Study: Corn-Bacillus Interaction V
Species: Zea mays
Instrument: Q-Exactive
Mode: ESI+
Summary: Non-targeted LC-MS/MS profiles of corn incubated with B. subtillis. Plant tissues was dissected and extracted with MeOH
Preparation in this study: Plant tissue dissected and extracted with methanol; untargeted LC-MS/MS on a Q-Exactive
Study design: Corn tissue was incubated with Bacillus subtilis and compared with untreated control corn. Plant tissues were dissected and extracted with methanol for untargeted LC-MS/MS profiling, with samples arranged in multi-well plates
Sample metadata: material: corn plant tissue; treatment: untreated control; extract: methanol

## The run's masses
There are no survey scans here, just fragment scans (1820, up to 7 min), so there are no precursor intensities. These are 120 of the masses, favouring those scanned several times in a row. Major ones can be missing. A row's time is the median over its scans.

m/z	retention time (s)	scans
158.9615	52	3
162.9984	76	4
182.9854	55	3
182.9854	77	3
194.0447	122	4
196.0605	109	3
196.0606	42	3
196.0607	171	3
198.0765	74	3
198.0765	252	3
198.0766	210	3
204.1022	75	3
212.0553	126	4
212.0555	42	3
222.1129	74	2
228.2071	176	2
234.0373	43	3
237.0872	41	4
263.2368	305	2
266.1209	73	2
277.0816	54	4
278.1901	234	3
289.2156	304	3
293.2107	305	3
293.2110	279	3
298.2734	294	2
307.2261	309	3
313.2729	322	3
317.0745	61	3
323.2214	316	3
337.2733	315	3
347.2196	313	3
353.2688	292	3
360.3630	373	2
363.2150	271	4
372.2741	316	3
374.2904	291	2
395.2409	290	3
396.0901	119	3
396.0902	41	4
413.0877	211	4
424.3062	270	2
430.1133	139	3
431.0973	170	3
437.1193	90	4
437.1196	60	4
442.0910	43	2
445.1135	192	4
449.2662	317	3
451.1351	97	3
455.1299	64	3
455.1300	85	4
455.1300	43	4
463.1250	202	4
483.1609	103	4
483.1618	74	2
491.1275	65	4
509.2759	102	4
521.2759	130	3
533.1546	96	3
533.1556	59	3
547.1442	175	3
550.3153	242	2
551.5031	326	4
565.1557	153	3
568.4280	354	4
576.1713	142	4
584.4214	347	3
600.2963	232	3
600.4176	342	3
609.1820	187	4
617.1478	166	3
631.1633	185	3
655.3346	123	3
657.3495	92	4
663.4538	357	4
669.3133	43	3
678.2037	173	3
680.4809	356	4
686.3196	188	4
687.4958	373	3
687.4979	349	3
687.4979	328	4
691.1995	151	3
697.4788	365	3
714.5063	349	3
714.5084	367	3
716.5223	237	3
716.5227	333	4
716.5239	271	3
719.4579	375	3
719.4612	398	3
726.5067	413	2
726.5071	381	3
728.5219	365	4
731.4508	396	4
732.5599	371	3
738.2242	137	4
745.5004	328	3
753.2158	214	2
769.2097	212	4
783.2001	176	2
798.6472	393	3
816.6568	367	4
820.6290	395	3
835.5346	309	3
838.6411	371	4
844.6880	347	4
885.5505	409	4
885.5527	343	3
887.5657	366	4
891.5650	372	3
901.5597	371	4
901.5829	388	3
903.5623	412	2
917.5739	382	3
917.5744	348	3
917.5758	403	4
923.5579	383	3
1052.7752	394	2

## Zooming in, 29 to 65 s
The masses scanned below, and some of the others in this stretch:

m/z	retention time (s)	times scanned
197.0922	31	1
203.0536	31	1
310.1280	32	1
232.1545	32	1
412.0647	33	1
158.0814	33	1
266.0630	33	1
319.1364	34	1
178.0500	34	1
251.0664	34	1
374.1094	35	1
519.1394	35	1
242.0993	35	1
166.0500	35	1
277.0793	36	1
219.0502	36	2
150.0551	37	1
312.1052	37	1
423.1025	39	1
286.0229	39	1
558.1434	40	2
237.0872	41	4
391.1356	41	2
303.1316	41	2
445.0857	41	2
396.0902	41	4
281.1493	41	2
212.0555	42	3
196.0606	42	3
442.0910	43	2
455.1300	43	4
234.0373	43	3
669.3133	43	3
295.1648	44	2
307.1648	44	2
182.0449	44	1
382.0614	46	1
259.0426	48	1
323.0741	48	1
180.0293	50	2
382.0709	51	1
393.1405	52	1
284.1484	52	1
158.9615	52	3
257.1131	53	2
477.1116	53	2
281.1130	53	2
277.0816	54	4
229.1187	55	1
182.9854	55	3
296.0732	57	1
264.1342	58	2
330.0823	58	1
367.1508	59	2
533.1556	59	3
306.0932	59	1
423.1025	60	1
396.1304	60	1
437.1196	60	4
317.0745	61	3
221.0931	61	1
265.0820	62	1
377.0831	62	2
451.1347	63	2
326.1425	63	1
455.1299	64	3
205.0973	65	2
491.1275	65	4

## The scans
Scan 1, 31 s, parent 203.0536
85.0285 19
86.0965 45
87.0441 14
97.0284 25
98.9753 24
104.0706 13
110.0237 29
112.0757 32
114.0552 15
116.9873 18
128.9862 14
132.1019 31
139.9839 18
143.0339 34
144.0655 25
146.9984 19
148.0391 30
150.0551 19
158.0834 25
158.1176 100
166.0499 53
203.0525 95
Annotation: By mass alone: 143.0339 C6H7O4+, 110.0237 C5H4NO2+, 97.0284 C5H5O2+, 87.0441 C4H7O2+, 85.0285 C4H5O2+.

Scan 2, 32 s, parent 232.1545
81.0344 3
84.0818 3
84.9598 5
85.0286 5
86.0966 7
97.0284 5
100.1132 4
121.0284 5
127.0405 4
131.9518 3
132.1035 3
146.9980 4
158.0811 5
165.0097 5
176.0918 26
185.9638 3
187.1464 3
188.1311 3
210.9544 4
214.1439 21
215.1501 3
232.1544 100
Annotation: Ion formula C11H22NO4+; adduct and structure open. This scan alone may not settle the call.
Assigned peaks: m/z 81.0344 C5H5O+; m/z 85.0286 C4H5O2+; m/z 86.0966 C5H12N+; m/z 97.0284 C5H5O2+; m/z 121.0284 C7H5O2+; m/z 158.0811 C7H12NO3+; m/z 176.0918 C7H14NO4+; m/z 214.1439 C11H20NO3+; m/z 232.1544 C11H22NO4+ precursor

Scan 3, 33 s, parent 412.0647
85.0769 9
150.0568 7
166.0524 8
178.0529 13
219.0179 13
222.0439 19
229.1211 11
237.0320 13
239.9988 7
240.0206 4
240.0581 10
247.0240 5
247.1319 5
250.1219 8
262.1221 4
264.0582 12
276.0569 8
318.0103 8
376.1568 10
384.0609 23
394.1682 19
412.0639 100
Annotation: Best ion formula, uncertain: C15H19KNO10+. This ion alone may not settle the call.

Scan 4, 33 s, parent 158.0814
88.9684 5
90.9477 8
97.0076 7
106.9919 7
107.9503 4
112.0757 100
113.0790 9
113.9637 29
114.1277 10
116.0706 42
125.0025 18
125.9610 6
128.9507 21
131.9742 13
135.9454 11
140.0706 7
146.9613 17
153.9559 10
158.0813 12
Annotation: [M+H]+ of C7H11NO3; a weak lead is N-acetylproline, CC(=O)N1CCCC1C(=O)O or something close to it.
Assigned peaks: m/z 112.0757 C6H10NO+; m/z 116.0706 C5H10NO2+; m/z 140.0706 C7H10NO2+; m/z 158.0813 C7H12NO3+ precursor
Structure candidates for C7H11NO3 [M+H]+, most likely first: N-acetylproline, CC(=O)N1CCCC1C(=O)O: 48%; something else: 52%

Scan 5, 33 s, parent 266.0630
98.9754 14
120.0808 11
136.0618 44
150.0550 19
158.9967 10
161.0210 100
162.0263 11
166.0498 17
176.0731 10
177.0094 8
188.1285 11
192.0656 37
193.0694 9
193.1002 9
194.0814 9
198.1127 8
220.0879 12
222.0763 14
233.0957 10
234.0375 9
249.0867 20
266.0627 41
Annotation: Best ion formula, uncertain: C10H13NNaO6+.
Assigned peaks: m/z 120.0808 C8H10N+; m/z 150.0550 C8H8NO2+; m/z 161.0210 C7H6NaO3+; m/z 166.0498 C8H8NO3+; m/z 192.0656 C10H10NO3+; m/z 234.0375 C9H9NNaO5+; m/z 266.0627 C10H13NNaO6+ precursor

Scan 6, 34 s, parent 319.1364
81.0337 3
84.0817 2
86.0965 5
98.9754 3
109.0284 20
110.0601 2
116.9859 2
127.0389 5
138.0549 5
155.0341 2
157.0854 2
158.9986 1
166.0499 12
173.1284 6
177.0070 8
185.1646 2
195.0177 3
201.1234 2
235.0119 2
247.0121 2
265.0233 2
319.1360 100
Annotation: By mass alone: 173.1284 C8H17N2O2+, 138.0549 C7H8NO2+, 127.0389 C6H7O3+, 110.0601 C6H8NO+, 109.0284 C6H5O2+, 86.0965 C5H12N+, 81.0337 C5H5O+. Possible markers: 86.0965 (leucine or isoleucine immonium).

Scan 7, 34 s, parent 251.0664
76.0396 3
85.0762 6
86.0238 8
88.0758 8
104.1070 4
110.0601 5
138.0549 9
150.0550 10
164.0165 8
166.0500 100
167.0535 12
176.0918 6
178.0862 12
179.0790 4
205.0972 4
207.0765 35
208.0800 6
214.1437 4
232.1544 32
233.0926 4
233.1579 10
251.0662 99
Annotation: Losses from the precursor: CO2 to 207.0765. By mass alone: 138.0549 C7H8NO2+, 86.0238 C3H4NO2+.

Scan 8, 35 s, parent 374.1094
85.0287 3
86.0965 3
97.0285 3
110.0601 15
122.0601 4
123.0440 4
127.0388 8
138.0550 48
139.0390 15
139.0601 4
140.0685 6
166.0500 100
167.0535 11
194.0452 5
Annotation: Likely DIMBOA + O-Hex, COc1ccc2c(c1)OC(OC1OC(CO)C(O)C(O)C1O)C(=O)N2O or a close isomer (C15H19NO10, [M+H]+).
Assigned peaks: m/z 110.0601 C6H8NO+; m/z 122.0601 C7H8NO+; m/z 127.0388 C6H7O3+; m/z 138.0550 C7H8NO2+; m/z 139.0390 C7H7O3+; m/z 166.0500 C8H8NO3+; m/z 194.0452 C9H8NO4+

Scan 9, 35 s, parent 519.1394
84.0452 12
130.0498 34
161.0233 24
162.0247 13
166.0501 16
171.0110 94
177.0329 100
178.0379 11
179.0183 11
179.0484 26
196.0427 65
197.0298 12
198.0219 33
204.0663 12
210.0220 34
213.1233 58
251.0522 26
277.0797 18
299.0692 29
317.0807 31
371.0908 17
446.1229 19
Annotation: C19H27N4O11S+; most likely C19H26N4O11S as [M+H]+. No structure assigned.
Assigned peaks: m/z 84.0452 C4H6NO+; m/z 130.0498 C5H8NO3+; m/z 161.0233 C9H5O3+; m/z 162.0247 C8H6N2S+•; m/z 166.0501 C8H8NO3+; m/z 171.0110 C7H7O3S+; m/z 179.0183 C5H7O7+; m/z 196.0427 C9H10NO2S+; m/z 198.0219 C8H8NO3S+; m/z 204.0663 C11H10NO3+; m/z 210.0220 C9H8NO3S+; m/z 213.1233 C10H17N2O3+; m/z 251.0522 C16H11OS+; m/z 277.0797 C17H13N2S+; m/z 299.0692 C12H15N2O5S+; m/z 317.0807 C12H17N2O6S+; m/z 371.0908 C15H19N2O7S+; m/z 446.1229 C17H24N3O9S+

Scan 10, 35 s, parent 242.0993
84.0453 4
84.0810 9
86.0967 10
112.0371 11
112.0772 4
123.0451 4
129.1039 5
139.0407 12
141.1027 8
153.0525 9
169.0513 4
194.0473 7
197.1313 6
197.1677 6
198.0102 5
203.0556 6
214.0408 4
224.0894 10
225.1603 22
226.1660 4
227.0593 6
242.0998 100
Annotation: Ion formula C9H17NNaO5+; adduct and structure open.

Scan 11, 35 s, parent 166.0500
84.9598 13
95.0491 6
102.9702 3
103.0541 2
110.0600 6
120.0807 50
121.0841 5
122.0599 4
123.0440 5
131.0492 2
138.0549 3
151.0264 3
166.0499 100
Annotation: Best ion formula, uncertain: C8H8NO3+. This scan alone may not settle the call.

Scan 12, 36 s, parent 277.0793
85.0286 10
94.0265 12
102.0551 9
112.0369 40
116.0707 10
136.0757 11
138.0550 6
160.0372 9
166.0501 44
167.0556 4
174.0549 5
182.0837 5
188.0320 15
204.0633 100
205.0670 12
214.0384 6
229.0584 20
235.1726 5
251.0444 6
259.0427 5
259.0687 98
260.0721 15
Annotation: Ranked ion formulas (unconfirmed): C11H14N2NaO5+, score 0.45; C11H12F3N2O3+, score 0.30; C6H18N2O8P+, score 0.24. Losses from the precursor: H2O to 259.0687. By mass alone: 138.0550 C7H8NO2+, 136.0757 C8H10NO+, 116.0707 C5H10NO2+, 102.0551 C4H8NO2+, 85.0286 C4H5O2+.

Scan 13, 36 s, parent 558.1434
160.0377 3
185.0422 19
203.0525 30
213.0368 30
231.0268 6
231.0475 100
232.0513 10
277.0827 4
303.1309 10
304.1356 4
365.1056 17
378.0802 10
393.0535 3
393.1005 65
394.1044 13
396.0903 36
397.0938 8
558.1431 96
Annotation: C21H29NNaO15+; most likely C21H29NO15 as [M+Na]+. No structure assigned.
Assigned peaks: m/z 185.0422 C6H10NaO5+; m/z 203.0525 C6H12NaO6+; m/z 213.0368 C7H10NaO6+; m/z 231.0268 C10H8NaO5+; m/z 231.0475 C7H12NaO7+; m/z 303.1309 C13H21NO7+•; m/z 365.1056 C12H22NaO11+; m/z 378.0802 C15H17NNaO9+; m/z 393.1005 C13H22NaO12+; m/z 396.0903 C15H19NNaO10+; m/z 558.1431 C21H29NNaO15+ precursor

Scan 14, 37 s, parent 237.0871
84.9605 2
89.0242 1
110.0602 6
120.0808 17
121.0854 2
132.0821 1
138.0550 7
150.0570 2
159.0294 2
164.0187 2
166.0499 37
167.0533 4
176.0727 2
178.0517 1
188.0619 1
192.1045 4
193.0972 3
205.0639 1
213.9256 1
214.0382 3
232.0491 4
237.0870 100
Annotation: Likely calcium adduct ion: CaC5H17N4O4+.

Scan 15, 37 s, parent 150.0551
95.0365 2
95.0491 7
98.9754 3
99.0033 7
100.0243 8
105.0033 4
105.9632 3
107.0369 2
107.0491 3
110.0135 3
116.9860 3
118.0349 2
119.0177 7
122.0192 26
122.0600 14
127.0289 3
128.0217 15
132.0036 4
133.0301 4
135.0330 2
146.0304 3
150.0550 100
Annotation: C8H8NO2+; most likely C8H7NO2 as [M+H]+. No structure assigned.

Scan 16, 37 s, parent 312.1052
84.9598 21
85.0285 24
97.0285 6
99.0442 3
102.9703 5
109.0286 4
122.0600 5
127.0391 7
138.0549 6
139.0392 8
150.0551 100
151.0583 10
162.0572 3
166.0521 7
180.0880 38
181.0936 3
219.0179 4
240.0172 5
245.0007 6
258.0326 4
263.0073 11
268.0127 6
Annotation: Best ion formula, uncertain: C14H18NO7+.
Assigned peaks: m/z 85.0285 C4H5O2+; m/z 97.0285 C5H5O2+; m/z 109.0286 C6H5O2+; m/z 122.0600 C7H8NO+; m/z 127.0391 C6H7O3+; m/z 138.0549 C7H8NO2+; m/z 139.0392 C7H7O3+; m/z 150.0551 C8H8NO2+

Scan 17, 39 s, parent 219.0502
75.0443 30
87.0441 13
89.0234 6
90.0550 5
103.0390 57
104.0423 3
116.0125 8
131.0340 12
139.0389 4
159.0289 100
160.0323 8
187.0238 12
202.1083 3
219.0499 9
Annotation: C8H11O7+; most likely C8H10O7 as [M+H]+. No structure assigned.
Assigned peaks: m/z 75.0443 C3H7O2+; m/z 87.0441 C4H7O2+; m/z 89.0234 C3H5O3+; m/z 103.0390 C4H7O3+; m/z 131.0340 C5H7O4+; m/z 159.0289 C6H7O5+; m/z 187.0238 C7H7O6+; m/z 219.0499 C8H11O7+ precursor

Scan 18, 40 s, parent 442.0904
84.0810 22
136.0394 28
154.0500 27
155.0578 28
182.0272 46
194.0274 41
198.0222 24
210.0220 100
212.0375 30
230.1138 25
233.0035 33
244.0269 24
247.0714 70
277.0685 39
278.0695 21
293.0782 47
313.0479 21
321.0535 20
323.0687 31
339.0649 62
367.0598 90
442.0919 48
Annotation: Losses from the precursor: C5H7NO3 to 313.0479. By mass alone: 154.0500 C7H8NO3+, 84.0810 C5H10N+. Possible markers: 84.0810 (lysine or pipecolate immonium).

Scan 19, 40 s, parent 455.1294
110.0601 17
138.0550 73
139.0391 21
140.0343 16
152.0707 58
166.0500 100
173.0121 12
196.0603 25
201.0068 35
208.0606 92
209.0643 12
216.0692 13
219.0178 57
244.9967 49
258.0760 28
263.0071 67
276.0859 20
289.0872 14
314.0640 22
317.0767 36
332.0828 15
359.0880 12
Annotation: Likely calcium adduct ion: CaC13H27N4O11+.

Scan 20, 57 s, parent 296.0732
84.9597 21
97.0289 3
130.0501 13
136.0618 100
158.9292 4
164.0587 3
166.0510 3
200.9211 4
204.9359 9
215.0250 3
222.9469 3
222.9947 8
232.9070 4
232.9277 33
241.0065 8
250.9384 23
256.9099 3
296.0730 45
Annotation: By mass alone: 136.0618 C5H6N5+, 130.0501 C5H8NO3+. Possible markers: 136.0618 (protonated adenine).

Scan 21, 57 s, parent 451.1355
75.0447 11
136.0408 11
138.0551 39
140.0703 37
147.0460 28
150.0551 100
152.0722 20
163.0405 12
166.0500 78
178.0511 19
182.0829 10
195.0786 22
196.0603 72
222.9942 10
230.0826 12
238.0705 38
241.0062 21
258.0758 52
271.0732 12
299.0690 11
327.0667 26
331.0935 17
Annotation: Losses from the precursor: C6H12O6 to 271.0732. By mass alone: 138.0551 C7H8NO2+, 75.0447 C3H7O2+.

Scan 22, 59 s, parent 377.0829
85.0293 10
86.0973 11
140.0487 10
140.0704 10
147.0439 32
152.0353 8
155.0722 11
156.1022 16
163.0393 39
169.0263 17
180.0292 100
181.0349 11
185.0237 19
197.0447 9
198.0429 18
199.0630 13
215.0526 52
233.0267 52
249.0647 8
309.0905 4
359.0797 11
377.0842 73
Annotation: By mass alone: 156.1022 C8H14NO2+, 140.0704 C7H10NO2+.

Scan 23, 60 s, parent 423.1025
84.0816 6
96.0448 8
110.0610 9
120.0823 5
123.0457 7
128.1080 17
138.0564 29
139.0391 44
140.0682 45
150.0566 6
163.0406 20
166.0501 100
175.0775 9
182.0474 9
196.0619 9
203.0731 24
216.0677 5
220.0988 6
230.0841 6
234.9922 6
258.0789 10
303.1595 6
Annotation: [2M+H]+ of C9H9NO5; best candidate, uncertain: DIMBOA, COc1ccc2c(c1)OC(O)C(=O)N2O. This ion alone may not settle the call.
Assigned peaks: m/z 84.0816 C5H10N+; m/z 96.0448 C5H6NO+; m/z 110.0610 C6H8NO+; m/z 139.0391 C7H7O3+; m/z 166.0501 C8H8NO3+; m/z 203.0731 C15H9N+•; m/z 258.0789 C17H10N2O+•

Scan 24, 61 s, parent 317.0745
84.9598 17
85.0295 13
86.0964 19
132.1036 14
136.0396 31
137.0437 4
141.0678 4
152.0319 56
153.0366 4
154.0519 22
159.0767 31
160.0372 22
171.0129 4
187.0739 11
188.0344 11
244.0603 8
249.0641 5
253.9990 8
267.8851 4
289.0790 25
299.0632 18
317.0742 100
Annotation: Losses from the precursor: H2O to 299.0632, CO to 289.0790. By mass alone: 159.0767 C6H11N2O3+, 86.0964 C5H12N+. Possible markers: 86.0964 (leucine or isoleucine immonium).

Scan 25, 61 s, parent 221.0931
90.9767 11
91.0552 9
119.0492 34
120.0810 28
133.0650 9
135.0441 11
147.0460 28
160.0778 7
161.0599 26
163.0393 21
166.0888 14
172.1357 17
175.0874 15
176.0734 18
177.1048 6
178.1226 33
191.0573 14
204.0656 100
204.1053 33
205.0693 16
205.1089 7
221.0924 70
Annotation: Best ion formula, uncertain: C11H13N2O3+.
Assigned peaks: m/z 91.0552 C7H7+; m/z 119.0492 C8H7O+; m/z 120.0810 C8H10N+; m/z 133.0650 C9H9O+; m/z 135.0441 C8H7O2+; m/z 161.0599 C10H9O2+; m/z 163.0393 C9H7O3+; m/z 175.0874 C10H11N2O+; m/z 191.0573 C10H9NO3+•; m/z 204.0656 C11H10NO3+; m/z 221.0924 C11H13N2O3+ precursor
Structure candidates for C11H12N2O3 [M+H]+, most likely first: 5-hydroxy-l-tryptophan, NC(Cc1c[nH]c2ccc(O)cc12)C(=O)O: 22%; something else: 78%

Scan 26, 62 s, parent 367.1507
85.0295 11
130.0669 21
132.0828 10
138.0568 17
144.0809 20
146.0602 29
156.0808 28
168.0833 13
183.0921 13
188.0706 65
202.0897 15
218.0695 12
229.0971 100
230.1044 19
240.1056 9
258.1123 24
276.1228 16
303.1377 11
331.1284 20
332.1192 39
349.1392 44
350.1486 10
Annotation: Likely 1-beta-D-Glucopyranosyl-L-tryptophan, NC(Cc1cn(C2OC(CO)C(O)C(O)C2O)c2ccccc12)C(=O)O or a close isomer (C17H22N2O7, [M+H]+).
Assigned peaks: m/z 144.0809 C10H10N+; m/z 146.0602 C9H8NO+; m/z 156.0808 C11H10N+; m/z 183.0921 C12H11N2+; m/z 188.0706 C11H10NO2+; m/z 218.0695 C11H10N2O3+•; m/z 229.0971 C13H13N2O2+; m/z 230.1044 C13H14N2O2+•; m/z 258.1123 C15H16NO3+; m/z 276.1228 C15H18NO4+; m/z 331.1284 C17H19N2O5+; m/z 349.1392 C17H21N2O6+

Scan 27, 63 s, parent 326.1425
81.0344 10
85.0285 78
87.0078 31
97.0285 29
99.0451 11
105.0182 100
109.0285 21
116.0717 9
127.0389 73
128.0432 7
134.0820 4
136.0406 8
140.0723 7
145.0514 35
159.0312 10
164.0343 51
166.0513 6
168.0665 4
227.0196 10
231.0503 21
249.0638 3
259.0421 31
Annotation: Ranked ion formulas (unconfirmed): C16H24NO4S+, score 0.16. By mass alone: 127.0389 C6H7O3+, 109.0285 C6H5O2+, 105.0182 C3H5O4+, 97.0285 C5H5O2+, 87.0078 C3H3O3+, 85.0285 C4H5O2+.

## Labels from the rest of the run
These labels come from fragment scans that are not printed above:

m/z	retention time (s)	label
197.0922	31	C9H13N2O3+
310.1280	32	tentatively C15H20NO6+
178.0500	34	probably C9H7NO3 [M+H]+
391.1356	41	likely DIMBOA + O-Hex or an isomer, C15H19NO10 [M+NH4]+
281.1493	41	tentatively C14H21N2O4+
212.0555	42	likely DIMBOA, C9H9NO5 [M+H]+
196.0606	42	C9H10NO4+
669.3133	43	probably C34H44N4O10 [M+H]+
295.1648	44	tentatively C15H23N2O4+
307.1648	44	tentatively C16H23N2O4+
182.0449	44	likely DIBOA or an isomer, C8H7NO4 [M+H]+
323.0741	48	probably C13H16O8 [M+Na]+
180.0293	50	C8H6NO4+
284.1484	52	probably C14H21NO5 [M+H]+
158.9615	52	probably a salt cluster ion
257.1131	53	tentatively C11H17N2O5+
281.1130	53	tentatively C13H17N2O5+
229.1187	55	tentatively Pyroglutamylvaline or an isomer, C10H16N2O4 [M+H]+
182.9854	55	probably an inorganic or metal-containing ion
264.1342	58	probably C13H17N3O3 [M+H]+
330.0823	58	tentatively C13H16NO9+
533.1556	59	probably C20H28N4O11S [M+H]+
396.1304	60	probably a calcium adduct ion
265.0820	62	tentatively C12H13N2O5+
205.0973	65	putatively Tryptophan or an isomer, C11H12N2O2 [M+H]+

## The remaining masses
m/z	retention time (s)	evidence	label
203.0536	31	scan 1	unlabelled
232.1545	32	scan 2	probably C11H22NO4+
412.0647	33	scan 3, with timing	probably [M+K]+ of the molecule that gives 374.1094 (likely DIMBOA + O-Hex or an isomer)
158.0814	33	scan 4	tentatively N-acetylproline or an isomer, C7H11NO3 [M+H]+
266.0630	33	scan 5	tentatively C10H13NNaO6+
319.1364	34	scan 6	unlabelled
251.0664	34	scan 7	unlabelled
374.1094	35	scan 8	likely DIMBOA + O-Hex or an isomer, C15H19NO10 [M+H]+
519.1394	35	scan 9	probably C19H26N4O11S [M+H]+
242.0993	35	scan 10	probably C9H17NNaO5+
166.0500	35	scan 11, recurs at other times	tentatively C8H8NO3+ (perhaps background, or a peak's tail)
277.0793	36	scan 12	unlabelled
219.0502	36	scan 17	probably C8H10O7 [M+H]+
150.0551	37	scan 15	probably C8H7NO2 [M+H]+
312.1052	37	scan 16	tentatively C14H18NO7+
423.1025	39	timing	probably [2M+H]+ of the molecule that gives 212.0555 (likely DIMBOA)
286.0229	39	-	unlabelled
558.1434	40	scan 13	probably C21H29NO15 [M+Na]+
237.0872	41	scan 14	probably a calcium adduct ion
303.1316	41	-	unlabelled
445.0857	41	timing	probably [2M+Na]+ of the molecule that gives 212.0555 (likely DIMBOA)
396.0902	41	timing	probably [M+Na]+ of the molecule that gives 391.1356 (likely DIMBOA + O-Hex or an isomer)
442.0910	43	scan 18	unlabelled
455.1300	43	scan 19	probably a calcium adduct ion
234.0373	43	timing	probably [M+Na]+ of the molecule that gives 212.0555 (likely DIMBOA)
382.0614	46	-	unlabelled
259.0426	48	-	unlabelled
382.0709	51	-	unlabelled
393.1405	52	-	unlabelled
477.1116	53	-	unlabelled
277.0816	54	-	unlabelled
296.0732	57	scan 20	unlabelled
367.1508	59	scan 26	likely 1-beta-D-Glucopyranosyl-L-tryptophan or an isomer, C17H22N2O7 [M+H]+
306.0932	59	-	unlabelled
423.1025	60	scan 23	tentatively DIMBOA, C9H9NO5 [2M+H]+
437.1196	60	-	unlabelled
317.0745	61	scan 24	unlabelled
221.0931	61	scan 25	tentatively C11H13N2O3+
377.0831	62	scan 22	unlabelled
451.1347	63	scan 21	unlabelled
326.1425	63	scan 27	unlabelled
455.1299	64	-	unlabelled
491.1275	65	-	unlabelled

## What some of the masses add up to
- At 35 s, 2 masses probably come from one molecule, likely DIMBOA + O-Hex or an isomer (C15H19NO10): 374.1094 [M+H]+ and 412.0647 [M+K]+.
- At 41 s, 2 masses probably come from one molecule, likely DIMBOA + O-Hex or an isomer (C15H19NO10): 391.1356 [M+NH4]+ and 396.0902 [M+Na]+.
- At 42 s, 4 masses probably come from one molecule, likely DIMBOA (C9H9NO5): 212.0555 [M+H]+, 234.0373 [M+Na]+, 423.1025 [2M+H]+ and 445.0857 [2M+Na]+.